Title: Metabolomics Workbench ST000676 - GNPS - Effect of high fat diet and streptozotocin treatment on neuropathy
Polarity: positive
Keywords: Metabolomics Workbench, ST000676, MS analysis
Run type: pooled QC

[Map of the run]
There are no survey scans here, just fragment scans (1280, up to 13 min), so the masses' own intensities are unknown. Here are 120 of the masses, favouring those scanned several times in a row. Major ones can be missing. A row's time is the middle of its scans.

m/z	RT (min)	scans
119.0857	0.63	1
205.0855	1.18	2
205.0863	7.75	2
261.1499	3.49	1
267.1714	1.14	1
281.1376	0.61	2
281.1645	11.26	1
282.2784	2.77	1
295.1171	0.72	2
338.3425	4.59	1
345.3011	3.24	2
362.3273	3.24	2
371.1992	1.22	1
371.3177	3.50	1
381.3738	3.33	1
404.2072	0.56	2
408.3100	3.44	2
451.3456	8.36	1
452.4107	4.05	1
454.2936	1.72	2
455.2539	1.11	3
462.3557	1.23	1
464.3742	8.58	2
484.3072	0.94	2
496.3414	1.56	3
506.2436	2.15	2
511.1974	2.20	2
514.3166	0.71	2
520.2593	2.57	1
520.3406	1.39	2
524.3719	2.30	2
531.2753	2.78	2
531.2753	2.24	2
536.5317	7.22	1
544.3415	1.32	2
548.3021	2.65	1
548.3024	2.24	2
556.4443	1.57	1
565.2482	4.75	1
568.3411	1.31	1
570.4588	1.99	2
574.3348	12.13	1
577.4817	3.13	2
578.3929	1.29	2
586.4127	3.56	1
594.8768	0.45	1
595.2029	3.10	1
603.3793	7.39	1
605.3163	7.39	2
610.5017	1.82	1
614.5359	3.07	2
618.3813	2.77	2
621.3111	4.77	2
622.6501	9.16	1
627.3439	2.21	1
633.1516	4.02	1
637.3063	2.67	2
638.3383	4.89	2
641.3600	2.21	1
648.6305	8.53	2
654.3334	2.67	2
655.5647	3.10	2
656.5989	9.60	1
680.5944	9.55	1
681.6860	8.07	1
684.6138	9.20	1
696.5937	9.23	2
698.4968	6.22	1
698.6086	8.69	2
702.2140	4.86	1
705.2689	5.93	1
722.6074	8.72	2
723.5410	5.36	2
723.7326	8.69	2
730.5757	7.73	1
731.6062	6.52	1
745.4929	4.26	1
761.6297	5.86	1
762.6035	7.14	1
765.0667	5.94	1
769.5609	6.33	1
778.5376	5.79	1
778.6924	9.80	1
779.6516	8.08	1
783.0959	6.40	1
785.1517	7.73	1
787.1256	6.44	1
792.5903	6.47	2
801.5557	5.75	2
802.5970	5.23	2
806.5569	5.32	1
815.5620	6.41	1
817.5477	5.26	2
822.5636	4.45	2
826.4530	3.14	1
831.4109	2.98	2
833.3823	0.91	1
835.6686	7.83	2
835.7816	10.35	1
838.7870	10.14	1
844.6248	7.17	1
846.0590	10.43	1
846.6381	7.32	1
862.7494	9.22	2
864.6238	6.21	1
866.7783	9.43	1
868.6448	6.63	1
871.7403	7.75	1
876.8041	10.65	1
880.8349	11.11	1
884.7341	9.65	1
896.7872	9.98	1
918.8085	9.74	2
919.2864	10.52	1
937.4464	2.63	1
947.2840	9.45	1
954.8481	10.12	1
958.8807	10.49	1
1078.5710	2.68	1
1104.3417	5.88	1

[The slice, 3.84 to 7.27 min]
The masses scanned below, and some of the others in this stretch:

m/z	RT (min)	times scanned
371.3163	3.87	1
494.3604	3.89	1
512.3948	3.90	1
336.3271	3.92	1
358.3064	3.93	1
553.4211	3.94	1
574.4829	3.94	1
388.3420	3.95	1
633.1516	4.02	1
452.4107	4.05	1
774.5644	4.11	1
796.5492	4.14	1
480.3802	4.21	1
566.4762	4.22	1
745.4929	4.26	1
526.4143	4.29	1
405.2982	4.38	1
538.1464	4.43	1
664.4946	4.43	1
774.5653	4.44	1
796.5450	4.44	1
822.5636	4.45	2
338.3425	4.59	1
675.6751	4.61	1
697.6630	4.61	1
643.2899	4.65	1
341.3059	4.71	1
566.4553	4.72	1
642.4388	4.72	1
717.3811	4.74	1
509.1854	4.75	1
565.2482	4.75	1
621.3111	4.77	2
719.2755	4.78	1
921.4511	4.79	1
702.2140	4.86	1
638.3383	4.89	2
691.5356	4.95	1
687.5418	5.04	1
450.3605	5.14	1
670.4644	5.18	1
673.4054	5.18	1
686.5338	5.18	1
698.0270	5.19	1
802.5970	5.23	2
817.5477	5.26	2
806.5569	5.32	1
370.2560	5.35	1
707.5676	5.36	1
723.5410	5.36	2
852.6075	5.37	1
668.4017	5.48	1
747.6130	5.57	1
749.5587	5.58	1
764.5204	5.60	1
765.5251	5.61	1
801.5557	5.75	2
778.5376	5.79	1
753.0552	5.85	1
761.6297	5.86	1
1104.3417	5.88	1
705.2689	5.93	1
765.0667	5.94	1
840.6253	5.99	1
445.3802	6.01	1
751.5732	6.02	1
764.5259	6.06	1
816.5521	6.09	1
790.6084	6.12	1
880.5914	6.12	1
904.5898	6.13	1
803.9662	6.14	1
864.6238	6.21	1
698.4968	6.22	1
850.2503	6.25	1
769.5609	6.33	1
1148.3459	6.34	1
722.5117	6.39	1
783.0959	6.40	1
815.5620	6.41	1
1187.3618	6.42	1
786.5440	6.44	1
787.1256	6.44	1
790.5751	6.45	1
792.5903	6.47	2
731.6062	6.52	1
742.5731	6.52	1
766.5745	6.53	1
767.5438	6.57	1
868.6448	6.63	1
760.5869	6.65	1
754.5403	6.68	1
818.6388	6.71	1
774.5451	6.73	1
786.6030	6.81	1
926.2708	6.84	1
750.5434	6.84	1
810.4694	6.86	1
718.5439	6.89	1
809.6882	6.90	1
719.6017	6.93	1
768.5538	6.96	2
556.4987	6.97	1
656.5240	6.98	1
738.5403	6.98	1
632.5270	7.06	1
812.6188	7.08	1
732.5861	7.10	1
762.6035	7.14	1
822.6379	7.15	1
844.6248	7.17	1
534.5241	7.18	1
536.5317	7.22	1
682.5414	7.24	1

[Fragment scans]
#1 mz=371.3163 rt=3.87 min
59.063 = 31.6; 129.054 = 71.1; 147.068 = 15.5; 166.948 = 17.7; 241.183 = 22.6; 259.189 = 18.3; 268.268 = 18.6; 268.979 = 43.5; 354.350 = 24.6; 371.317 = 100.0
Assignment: Composition C22H43O4+; not identified further. This scan alone may not settle the call.

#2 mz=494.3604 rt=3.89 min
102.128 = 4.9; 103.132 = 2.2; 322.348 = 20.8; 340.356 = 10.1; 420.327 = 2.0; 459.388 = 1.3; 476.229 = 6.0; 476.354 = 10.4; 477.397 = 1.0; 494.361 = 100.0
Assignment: Likely the lipid LPE O-20:1 (C25H52NO6P, [M+H]+). This scan alone may not settle the call. Confidence 0.78.
Peak assignments:
  102.128: C6H16N+
  322.348: C22H44N+
  340.356: C22H46NO+
  494.361: precursor

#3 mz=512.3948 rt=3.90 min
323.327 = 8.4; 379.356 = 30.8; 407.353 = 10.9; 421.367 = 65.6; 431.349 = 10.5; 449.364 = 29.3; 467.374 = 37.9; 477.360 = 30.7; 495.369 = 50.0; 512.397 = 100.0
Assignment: Likely formula C29H50O6 ([M+NH4]+, ion C29H54NO6+). Confidence 0.88.
Peak assignments:
  379.356: C25H47O2+
  407.353: C26H47O3+
  421.367: C27H49O3+ loss of C2H5NO3
  431.349: C28H47O3+
  449.364: C28H49O4+ loss of CH5NO2
  467.374: C28H51O5+ loss of CH3NO
  495.369: C29H51O6+ loss of NH3
  512.397: precursor

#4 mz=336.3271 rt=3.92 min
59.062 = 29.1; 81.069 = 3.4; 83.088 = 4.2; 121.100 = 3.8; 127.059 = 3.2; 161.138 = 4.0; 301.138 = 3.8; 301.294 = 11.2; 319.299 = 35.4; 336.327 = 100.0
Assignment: Best ion formula, uncertain: C22H42NO+.

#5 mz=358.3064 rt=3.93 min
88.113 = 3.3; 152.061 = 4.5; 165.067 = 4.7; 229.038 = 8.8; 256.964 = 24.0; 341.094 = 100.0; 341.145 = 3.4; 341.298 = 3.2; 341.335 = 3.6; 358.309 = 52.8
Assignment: Best ion formula, uncertain: C22H41NNaO+. This ion alone may not settle the call.

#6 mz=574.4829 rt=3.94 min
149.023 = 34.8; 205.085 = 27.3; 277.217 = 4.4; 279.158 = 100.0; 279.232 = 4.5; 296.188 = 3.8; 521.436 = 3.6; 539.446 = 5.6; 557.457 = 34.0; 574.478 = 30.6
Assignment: Best ion formula, uncertain: C36H64NO4+. Confidence 0.65.
Peak assignments:
  149.023: C8H5O3+
  205.085: C12H13O3+
  277.217: C18H29O2+
  279.158: C16H23O4+
  279.232: C18H31O2+
  539.446: C36H59O3+ loss of H2O + NH3
  557.457: C36H61O4+ loss of NH3
  574.478: precursor

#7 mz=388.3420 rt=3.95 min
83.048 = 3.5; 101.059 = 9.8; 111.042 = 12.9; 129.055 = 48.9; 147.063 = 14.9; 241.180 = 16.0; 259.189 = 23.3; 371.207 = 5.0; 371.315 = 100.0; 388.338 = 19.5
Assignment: [M+NH4]+ of C22H42O4, probably Di(2-ethylhexyl) adipate, CCCCC(CC)COC(=O)CCCCC(=O)OCC(CC)CCCC. Confidence 0.85.
Ranked candidates for C22H42O4 [M+NH4]+:
  Di(2-ethylhexyl) adipate, CCCCC(CC)COC(=O)CCCCC(=O)OCC(CC)CCCC 85%
  Dioctyl adipate, CCCCCCCCOC(=O)CCCCC(=O)OCCCCCCCC 7%
  other 8%
Peak assignments:
  101.059: C5H9O2+
  129.055: C6H9O3+
  259.189: C14H27O4+ from *OC(=O)CCCCC(=O)OCC(CC)CCCC
  371.315: C22H43O4+ loss of NH3
  388.338: precursor

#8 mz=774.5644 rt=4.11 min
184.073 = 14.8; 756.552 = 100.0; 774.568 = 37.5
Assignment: Tentatively the lipid PS O-36:2 (C42H80NO9P, [M+H]+). Confidence 0.53.
Peak assignments:
  184.073: C5H15NO4P+
  756.552: C42H79NO8P+ loss of H2O
  774.568: precursor

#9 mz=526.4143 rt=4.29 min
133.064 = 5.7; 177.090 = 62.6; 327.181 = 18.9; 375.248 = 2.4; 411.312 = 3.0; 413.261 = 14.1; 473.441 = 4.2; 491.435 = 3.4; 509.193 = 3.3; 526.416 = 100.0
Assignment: Ranked ion formulas (unconfirmed): C30H56NO6+, score 0.11. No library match.

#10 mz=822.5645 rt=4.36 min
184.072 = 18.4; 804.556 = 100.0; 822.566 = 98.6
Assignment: Likely the lipid PC 38:6;O (C46H80NO9P, [M+H]+). Confidence 0.83.
Peak assignments:
  184.072: C5H15NO4P+
  804.556: C46H79NO8P+ loss of H2O
  822.566: precursor

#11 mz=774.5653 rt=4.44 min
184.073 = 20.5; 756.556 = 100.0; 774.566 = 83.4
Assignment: Likely the lipid PC 34:2;O (C42H80NO9P, [M+H]+). Confidence 0.80.
Peak assignments:
  184.073: C5H15NO4P+
  756.556: C42H79NO8P+ loss of H2O
  774.566: precursor

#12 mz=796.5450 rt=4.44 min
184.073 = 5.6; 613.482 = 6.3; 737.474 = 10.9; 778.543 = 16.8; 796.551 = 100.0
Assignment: Comes out with scan 11, and the two masses fit one molecule, C42H80NO9P, as [M+H]+ there and [M+Na]+ here. The ion is then C42H80NNaO9P+.
Peak assignments:
  737.474: C39H71NaO9P+ loss of C3H9N
  796.551: precursor

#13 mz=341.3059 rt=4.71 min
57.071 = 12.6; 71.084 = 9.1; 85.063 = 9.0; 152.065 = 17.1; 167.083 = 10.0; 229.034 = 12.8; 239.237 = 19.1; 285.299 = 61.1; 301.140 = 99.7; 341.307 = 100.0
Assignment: Best ion formula, uncertain: C21H41O3+. The call may need more than this one scan.

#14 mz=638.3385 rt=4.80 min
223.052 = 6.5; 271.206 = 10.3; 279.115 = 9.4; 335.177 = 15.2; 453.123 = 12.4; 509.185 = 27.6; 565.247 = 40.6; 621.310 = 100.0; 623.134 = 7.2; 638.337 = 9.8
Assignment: Best ion formula, uncertain: C33H54NO7P2+. Confidence 0.59.
Ranked candidates for C33H50O7P2 [M+NH4]+:
  CC(C)(C)c1ccc(OP2OCC3(CO2)COP(=O)(Oc2ccc(C(C)(C)C)cc2C(C)(C)C)OC3)c(C(C)(C)C)c1 39%
  other 61%
Peak assignments:
  223.052: C11H12O3P+
  271.206: C19H27O+
  453.123: C21H27O7P2+
  509.185: C25H35O7P2+
  565.247: C29H43O7P2+ loss of C4H11N
  621.310: C33H51O7P2+ loss of NH3
  638.337: precursor

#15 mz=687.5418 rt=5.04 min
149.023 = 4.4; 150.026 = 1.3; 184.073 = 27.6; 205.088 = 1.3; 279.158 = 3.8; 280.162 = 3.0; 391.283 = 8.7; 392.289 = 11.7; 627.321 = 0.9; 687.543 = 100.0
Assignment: Fragments are those of a sphingomyelin. Mass fits SM 33:2;O2, C38H75N2O6P, as [M+H]+.
Peak assignments:
  149.023: C8H5O3+
  184.073: C5H15NO4P+
  687.543: precursor

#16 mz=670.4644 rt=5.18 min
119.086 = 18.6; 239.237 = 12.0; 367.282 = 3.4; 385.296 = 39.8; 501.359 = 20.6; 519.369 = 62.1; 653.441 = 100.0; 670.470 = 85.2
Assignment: Best ion formula, uncertain: C40H64NO7+. Confidence 0.62.
Peak assignments:
  119.086: C9H11+
  239.237: C16H31O+
  385.296: C22H41O5+
  501.359: C31H49O5+
  519.369: C31H51O6+
  653.441: C40H61O7+ loss of NH3
  670.470: precursor

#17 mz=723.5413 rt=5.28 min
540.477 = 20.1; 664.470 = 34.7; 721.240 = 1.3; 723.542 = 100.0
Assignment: Tentatively the lipid SM 34:2;O2 (C39H77N2O6P, [M+Na]+). Confidence 0.55.
Peak assignments:
  664.470: C36H68NNaO6P+ loss of C3H9N
  723.542: precursor

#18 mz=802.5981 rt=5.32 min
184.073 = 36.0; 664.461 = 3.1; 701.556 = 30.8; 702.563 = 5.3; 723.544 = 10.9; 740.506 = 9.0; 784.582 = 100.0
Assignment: Tentatively the lipid PC 36:2;O (C44H84NO9P, [M+H]+). This scan alone may not settle the call. Confidence 0.60.
Peak assignments:
  184.073: C5H15NO4P+
  784.582: C44H83NO8P+ loss of H2O

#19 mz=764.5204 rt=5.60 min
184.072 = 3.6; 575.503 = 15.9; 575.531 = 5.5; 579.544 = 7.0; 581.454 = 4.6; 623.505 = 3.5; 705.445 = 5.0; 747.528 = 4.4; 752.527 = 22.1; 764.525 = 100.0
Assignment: Best ion formula, uncertain: C41H76NNaO8P+. Confidence 0.61.
Peak assignments:
  579.544: C39H72NaO+
  705.445: C38H67NaO8P+ loss of C3H9N
  764.525: precursor

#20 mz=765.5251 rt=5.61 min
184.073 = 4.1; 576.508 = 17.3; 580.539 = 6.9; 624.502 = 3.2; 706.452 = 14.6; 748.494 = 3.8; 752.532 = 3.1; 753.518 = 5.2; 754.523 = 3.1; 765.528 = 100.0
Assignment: Neutral losses: NH3 to 748.494, C3H9N to 706.452, C2H8NO4P to 624.502. No confident formula. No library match.

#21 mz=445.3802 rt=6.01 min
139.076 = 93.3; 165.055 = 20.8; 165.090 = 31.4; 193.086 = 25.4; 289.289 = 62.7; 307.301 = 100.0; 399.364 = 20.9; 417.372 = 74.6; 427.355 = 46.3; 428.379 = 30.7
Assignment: Ranked ion formulas (unconfirmed): C28H49N2O2+, score 0.90. The first would be C28H48N2O2 as [M+H]+. Under C28H49N2O2+: assigned product ions: 307.301 C21H39O+, 289.289 C21H37+, 165.090 C10H13O2+, 139.076 C8H11O2+. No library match.

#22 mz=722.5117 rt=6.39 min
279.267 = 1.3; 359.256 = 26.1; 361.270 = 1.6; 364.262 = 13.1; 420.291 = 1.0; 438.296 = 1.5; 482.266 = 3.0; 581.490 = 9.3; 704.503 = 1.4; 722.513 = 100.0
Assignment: Likely formula C41H72NO7P ([M+H]+, ion C41H73NO7P+). Confidence 0.99.
Peak assignments:
  279.267: C19H35O+
  359.256: C23H35O3+
  438.296: C21H45NO6P+
  482.266: C25H41NO6P+
  704.503: C41H71NO6P+ loss of H2O
  722.513: precursor

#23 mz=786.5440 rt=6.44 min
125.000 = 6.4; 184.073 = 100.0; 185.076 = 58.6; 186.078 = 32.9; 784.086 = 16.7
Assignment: Best ion formula, uncertain: C42H78N2O9P+. The selected precursor is its M+1 isotope peak. Confidence 0.61.

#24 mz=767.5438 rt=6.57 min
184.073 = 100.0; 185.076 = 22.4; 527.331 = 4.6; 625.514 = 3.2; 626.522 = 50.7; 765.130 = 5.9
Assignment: Composition C43H77NO8P+; not identified further. Confidence 0.95. Likely class: Glycerophospholipids. The selected precursor is its M+1 isotope peak.

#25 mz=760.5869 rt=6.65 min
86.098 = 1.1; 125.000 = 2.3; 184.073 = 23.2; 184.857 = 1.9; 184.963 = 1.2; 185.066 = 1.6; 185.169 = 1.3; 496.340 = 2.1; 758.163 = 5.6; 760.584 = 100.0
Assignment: Lipid: PC 34:1 (C42H82NO8P, [M+H]+).
Peak assignments:
  125.000: C2H6O4P+
  184.073: C5H15NO4P+
  496.340: C24H51NO7P+
  760.584: precursor

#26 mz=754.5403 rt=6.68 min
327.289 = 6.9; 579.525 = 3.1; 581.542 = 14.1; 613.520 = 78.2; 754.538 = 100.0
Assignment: Lipid: PE 37:4 (C42H76NO8P, [M+H]+).
Peak assignments:
  327.289: C20H39O3+
  613.520: C40H69O4+
  754.538: precursor

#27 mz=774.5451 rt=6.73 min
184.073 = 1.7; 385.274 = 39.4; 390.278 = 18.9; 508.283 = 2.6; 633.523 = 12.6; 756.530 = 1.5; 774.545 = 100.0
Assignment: Likely formula C45H76NO7P ([M+H]+, ion C45H77NO7P+). Confidence 1.00.
Peak assignments:
  184.073: C5H15NO4P+
  385.274: C25H37O3+
  508.283: C27H43NO6P+
  633.523: C43H69O3+
  774.545: precursor

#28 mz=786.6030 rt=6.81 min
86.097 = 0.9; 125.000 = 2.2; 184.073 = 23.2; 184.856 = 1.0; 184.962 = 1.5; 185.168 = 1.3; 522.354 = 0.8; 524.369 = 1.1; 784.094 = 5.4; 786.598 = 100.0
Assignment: PC 36:2, C44H84NO8P, [M+H]+; phosphatidylcholine by its class-specific fragments. Only the total of carbons and double bonds is known.
Peak assignments:
  125.000: C2H6O4P+
  184.073: C5H15NO4P+
  524.369: C26H55NO7P+
  786.598: precursor

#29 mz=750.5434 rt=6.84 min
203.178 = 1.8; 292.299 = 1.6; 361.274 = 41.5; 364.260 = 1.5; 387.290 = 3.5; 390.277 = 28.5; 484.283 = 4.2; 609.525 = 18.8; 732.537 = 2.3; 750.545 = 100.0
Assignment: Likely formula C43H76NO7P ([M+H]+, ion C43H77NO7P+). Confidence 0.99. Likely class: Glycerophospholipids.
Peak assignments:
  361.274: C23H37O3+
  387.290: C25H39O3+
  484.283: C25H43NO6P+
  609.525: C41H69O3+
  750.545: precursor

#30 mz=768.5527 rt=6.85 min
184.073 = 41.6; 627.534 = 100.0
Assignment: Composition C43H79NO8P+; not identified further. Confidence 0.91. Likely class: Glycerophospholipids.
Peak assignments:
  184.073: C5H15NO4P+
  627.534: C41H71O4+

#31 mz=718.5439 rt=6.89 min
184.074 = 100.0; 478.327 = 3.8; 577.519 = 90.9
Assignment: Composition C39H77NO8P+; not identified further. Confidence 0.99. Likely class: Glycerophospholipids.
Peak assignments:
  184.074: C5H15NO4P+
  577.519: C37H69O4+

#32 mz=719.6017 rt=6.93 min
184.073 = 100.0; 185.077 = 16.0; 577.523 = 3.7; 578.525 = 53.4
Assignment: [M+H]+ of SM 35:0;O2, C40H83N2O6P. Confidence 1.00.
Peak assignments:
  184.073: C5H15NO4P+
  578.525: C33H73NO4P+

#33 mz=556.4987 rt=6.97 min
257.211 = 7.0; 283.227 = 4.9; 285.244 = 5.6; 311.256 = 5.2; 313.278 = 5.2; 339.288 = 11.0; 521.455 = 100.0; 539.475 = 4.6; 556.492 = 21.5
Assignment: Likely formula C33H62O5 ([M+NH4]+, ion C33H66NO5+). Confidence 0.99.
Peak assignments:
  257.211: C15H29O3+
  283.227: C17H31O3+
  285.244: C17H33O3+
  311.256: C19H35O3+
  339.288: C21H39O3+
  521.455: C33H61O4+ loss of H2O + NH3
  556.492: precursor

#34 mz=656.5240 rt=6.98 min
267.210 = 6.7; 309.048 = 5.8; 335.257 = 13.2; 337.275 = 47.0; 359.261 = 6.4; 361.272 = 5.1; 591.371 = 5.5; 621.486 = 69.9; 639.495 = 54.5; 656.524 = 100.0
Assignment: diacylglycerol; DG 38:7; C41H66O5; [M+NH4]+.
Peak assignments:
  267.210: C20H27+
  335.257: C21H35O3+
  337.275: C21H37O3+
  361.272: C23H37O3+
  621.486: C41H65O4+ loss of H2O + NH3
  639.495: C41H67O5+ loss of NH3
  656.524: precursor

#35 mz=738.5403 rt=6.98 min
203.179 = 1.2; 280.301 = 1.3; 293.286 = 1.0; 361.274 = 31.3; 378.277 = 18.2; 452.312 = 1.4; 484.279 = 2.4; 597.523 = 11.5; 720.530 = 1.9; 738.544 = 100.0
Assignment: Likely formula C42H76NO7P ([M+H]+, ion C42H77NO7P+). Confidence 0.99.
Peak assignments:
  280.301: C19H38N+
  361.274: C23H37O3+
  452.312: C22H47NO6P+
  484.279: C25H43NO6P+
  597.523: C40H69O3+
  720.530: C42H75NO6P+ loss of H2O
  738.544: precursor

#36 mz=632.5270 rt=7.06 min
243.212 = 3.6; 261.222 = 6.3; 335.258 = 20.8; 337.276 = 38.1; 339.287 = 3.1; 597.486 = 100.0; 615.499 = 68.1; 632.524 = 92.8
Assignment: Composition C39H70NO5+; not identified further. Confidence 1.00.
Peak assignments:
  261.222: C18H29O+
  335.258: C21H35O3+
  597.486: C39H65O4+ loss of H2O + NH3
  615.499: C39H67O5+ loss of NH3
  632.524: precursor

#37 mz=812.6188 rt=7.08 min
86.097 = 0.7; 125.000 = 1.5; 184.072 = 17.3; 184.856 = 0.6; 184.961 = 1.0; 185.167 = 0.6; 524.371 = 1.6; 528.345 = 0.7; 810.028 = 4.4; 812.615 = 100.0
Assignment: Level 3: PC 38:3 | C46H86NO8P | [M+H]+.
Peak assignments:
  125.000: C2H6O4P+
  184.072: C5H15NO4P+
  524.371: C26H55NO7P+
  528.345: C28H51NO6P+
  812.615: precursor

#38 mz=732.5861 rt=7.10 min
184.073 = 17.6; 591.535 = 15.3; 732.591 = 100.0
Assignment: Likely formula C41H82NO7P ([M+H]+, ion C41H83NO7P+). Confidence 0.87. Likely class: Glycerophospholipids.
Peak assignments:
  184.073: C5H15NO4P+
  591.535: C38H71O4+
  732.591: precursor

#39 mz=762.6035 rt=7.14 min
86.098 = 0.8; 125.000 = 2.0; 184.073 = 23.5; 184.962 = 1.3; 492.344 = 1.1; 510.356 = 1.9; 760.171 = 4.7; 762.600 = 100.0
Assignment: Level 3: PC 34:0 | C42H84NO8P | [M+H]+.
Peak assignments:
  125.000: C2H6O4P+
  184.073: C5H15NO4P+
  492.344: C25H51NO6P+
  510.356: C25H53NO7P+
  762.600: precursor

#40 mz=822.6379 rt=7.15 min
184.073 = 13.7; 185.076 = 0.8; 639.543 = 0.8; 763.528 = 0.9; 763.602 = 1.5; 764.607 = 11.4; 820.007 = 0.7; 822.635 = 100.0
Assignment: Level 3: PC O-40:5 | C48H88NO7P | [M+H]+.
Peak assignments:
  184.073: C5H15NO4P+
  763.602: C46H84O6P+ loss of C2H5NO
  764.607: C46H85O6P+•
  822.635: precursor

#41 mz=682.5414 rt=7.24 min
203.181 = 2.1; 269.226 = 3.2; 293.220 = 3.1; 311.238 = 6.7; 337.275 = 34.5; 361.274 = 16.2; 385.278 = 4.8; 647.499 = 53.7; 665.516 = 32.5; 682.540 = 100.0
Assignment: Level 3: DG 40:8 | C43H68O5 | [M+NH4]+.
Peak assignments:
  269.226: C20H29+
  311.238: C22H31O+
  337.275: C21H37O3+
  361.274: C23H37O3+
  647.499: C43H67O4+ loss of H2O + NH3
  665.516: C43H69O5+ loss of NH3
  682.540: precursor

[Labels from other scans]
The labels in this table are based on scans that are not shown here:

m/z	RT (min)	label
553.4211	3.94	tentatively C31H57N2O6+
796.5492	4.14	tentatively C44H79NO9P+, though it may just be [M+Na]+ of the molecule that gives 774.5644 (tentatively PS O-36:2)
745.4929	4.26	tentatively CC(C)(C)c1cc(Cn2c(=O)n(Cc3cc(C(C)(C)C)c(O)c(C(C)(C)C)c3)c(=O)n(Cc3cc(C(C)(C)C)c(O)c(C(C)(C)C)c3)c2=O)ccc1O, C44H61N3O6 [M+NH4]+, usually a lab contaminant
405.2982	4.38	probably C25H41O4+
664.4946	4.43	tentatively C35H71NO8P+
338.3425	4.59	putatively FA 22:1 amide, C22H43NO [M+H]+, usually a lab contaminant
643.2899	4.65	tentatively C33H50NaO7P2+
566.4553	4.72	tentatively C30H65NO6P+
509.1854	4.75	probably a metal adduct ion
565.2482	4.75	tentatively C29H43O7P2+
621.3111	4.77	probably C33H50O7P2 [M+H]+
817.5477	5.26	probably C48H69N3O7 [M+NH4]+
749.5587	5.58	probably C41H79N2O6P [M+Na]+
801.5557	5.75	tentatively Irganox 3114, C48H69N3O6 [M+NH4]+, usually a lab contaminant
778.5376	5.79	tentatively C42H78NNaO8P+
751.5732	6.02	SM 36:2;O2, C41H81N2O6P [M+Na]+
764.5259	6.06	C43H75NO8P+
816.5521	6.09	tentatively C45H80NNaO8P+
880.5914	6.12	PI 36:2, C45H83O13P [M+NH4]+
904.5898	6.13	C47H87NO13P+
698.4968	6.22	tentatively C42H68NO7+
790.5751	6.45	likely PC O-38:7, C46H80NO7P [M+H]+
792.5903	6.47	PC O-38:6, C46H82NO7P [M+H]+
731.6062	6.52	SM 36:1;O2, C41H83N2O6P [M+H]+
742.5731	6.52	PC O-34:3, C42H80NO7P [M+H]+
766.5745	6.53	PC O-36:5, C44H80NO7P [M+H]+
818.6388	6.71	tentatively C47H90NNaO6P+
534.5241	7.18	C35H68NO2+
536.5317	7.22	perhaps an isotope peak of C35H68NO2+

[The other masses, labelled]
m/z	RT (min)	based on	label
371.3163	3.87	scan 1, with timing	probably [M+H]+ of the molecule that gives 388.3420 (likely Di(2-ethylhexyl) adipate), usually a lab contaminant
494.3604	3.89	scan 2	likely LPE O-20:1, C25H52NO6P [M+H]+
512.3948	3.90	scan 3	probably C29H50O6 [M+NH4]+
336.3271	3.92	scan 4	tentatively C22H42NO+
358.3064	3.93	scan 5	tentatively C22H41NNaO+
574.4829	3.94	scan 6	tentatively C36H64NO4+
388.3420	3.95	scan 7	likely Di(2-ethylhexyl) adipate, C22H42O4 [M+NH4]+, usually a lab contaminant
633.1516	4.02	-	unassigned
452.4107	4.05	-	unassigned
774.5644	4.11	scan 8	tentatively PS O-36:2, C42H80NO9P [M+H]+
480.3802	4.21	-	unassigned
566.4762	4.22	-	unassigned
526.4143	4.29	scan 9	unassigned
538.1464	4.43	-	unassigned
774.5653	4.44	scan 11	likely PC 34:2;O, C42H80NO9P [M+H]+
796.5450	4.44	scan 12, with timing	probably [M+Na]+ of the molecule that gives 774.5653 (likely PC 34:2;O)
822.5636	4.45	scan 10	likely PC 38:6;O, C46H80NO9P [M+H]+
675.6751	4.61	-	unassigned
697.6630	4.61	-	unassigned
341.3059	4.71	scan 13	tentatively C21H41O3+
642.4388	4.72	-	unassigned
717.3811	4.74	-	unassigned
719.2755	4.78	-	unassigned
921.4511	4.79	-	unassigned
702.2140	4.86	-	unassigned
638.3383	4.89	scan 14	tentatively C33H54NO7P2+
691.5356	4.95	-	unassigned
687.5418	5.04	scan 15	SM 33:2;O2, C38H75N2O6P [M+H]+
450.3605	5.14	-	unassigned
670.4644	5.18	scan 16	tentatively C40H64NO7+
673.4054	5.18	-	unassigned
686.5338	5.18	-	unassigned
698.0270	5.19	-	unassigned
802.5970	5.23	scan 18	tentatively PC 36:2;O, C44H84NO9P [M+H]+
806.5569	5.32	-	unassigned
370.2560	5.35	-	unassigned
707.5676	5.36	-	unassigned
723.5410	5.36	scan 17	tentatively SM 34:2;O2, C39H77N2O6P [M+Na]+
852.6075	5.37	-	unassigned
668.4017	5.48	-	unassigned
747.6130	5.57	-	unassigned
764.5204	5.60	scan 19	tentatively C41H76NNaO8P+
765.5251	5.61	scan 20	unassigned
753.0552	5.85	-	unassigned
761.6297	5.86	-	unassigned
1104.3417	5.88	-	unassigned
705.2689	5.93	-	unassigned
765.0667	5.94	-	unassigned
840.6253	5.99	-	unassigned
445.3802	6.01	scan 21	unassigned
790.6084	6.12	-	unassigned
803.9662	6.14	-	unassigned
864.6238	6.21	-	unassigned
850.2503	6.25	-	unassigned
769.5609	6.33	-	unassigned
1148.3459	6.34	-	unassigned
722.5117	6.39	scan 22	probably C41H72NO7P [M+H]+
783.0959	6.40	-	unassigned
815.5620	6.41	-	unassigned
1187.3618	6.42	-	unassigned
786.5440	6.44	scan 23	perhaps an isotope peak of C42H78N2O9P+
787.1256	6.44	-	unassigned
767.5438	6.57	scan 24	perhaps an isotope peak of C43H77NO8P+
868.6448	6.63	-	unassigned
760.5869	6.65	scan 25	PC 34:1, C42H82NO8P [M+H]+
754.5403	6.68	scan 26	PE 37:4, C42H76NO8P [M+H]+
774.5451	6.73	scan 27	probably C45H76NO7P [M+H]+
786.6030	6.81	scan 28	PC 36:2, C44H84NO8P [M+H]+
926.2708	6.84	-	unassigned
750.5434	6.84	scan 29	probably C43H76NO7P [M+H]+
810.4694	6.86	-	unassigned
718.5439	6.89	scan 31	C39H77NO8P+
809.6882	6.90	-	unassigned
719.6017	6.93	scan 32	SM 35:0;O2, C40H83N2O6P [M+H]+
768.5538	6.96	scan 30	C43H79NO8P+
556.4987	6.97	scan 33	probably C33H62O5 [M+NH4]+
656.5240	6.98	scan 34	DG 38:7, C41H66O5 [M+NH4]+
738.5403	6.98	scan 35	probably C42H76NO7P [M+H]+
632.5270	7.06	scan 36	C39H70NO5+
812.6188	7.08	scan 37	PC 38:3, C46H86NO8P [M+H]+
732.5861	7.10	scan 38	probably C41H82NO7P [M+H]+
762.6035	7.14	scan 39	PC 34:0, C42H84NO8P [M+H]+
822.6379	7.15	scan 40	PC O-40:5, C48H88NO7P [M+H]+
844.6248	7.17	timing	probably [M+Na]+ of the molecule that gives 822.6379 (PC O-40:5)
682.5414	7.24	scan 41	DG 40:8, C43H68O5 [M+NH4]+

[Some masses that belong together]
- At 3.95 min, 2 masses probably come from one molecule, likely Di(2-ethylhexyl) adipate (C22H42O4), usually a lab contaminant: 388.3420 [M+NH4]+ and 371.3163 [M+H]+.
- At 4.44 min, 2 masses probably come from one molecule, likely PC 34:2;O (C42H80NO9P): 774.5653 [M+H]+ and 796.5450 [M+Na]+.
- At 7.15 min, 2 masses probably come from one molecule, PC O-40:5 (C48H88NO7P): 822.6379 [M+H]+ and 844.6248 [M+Na]+.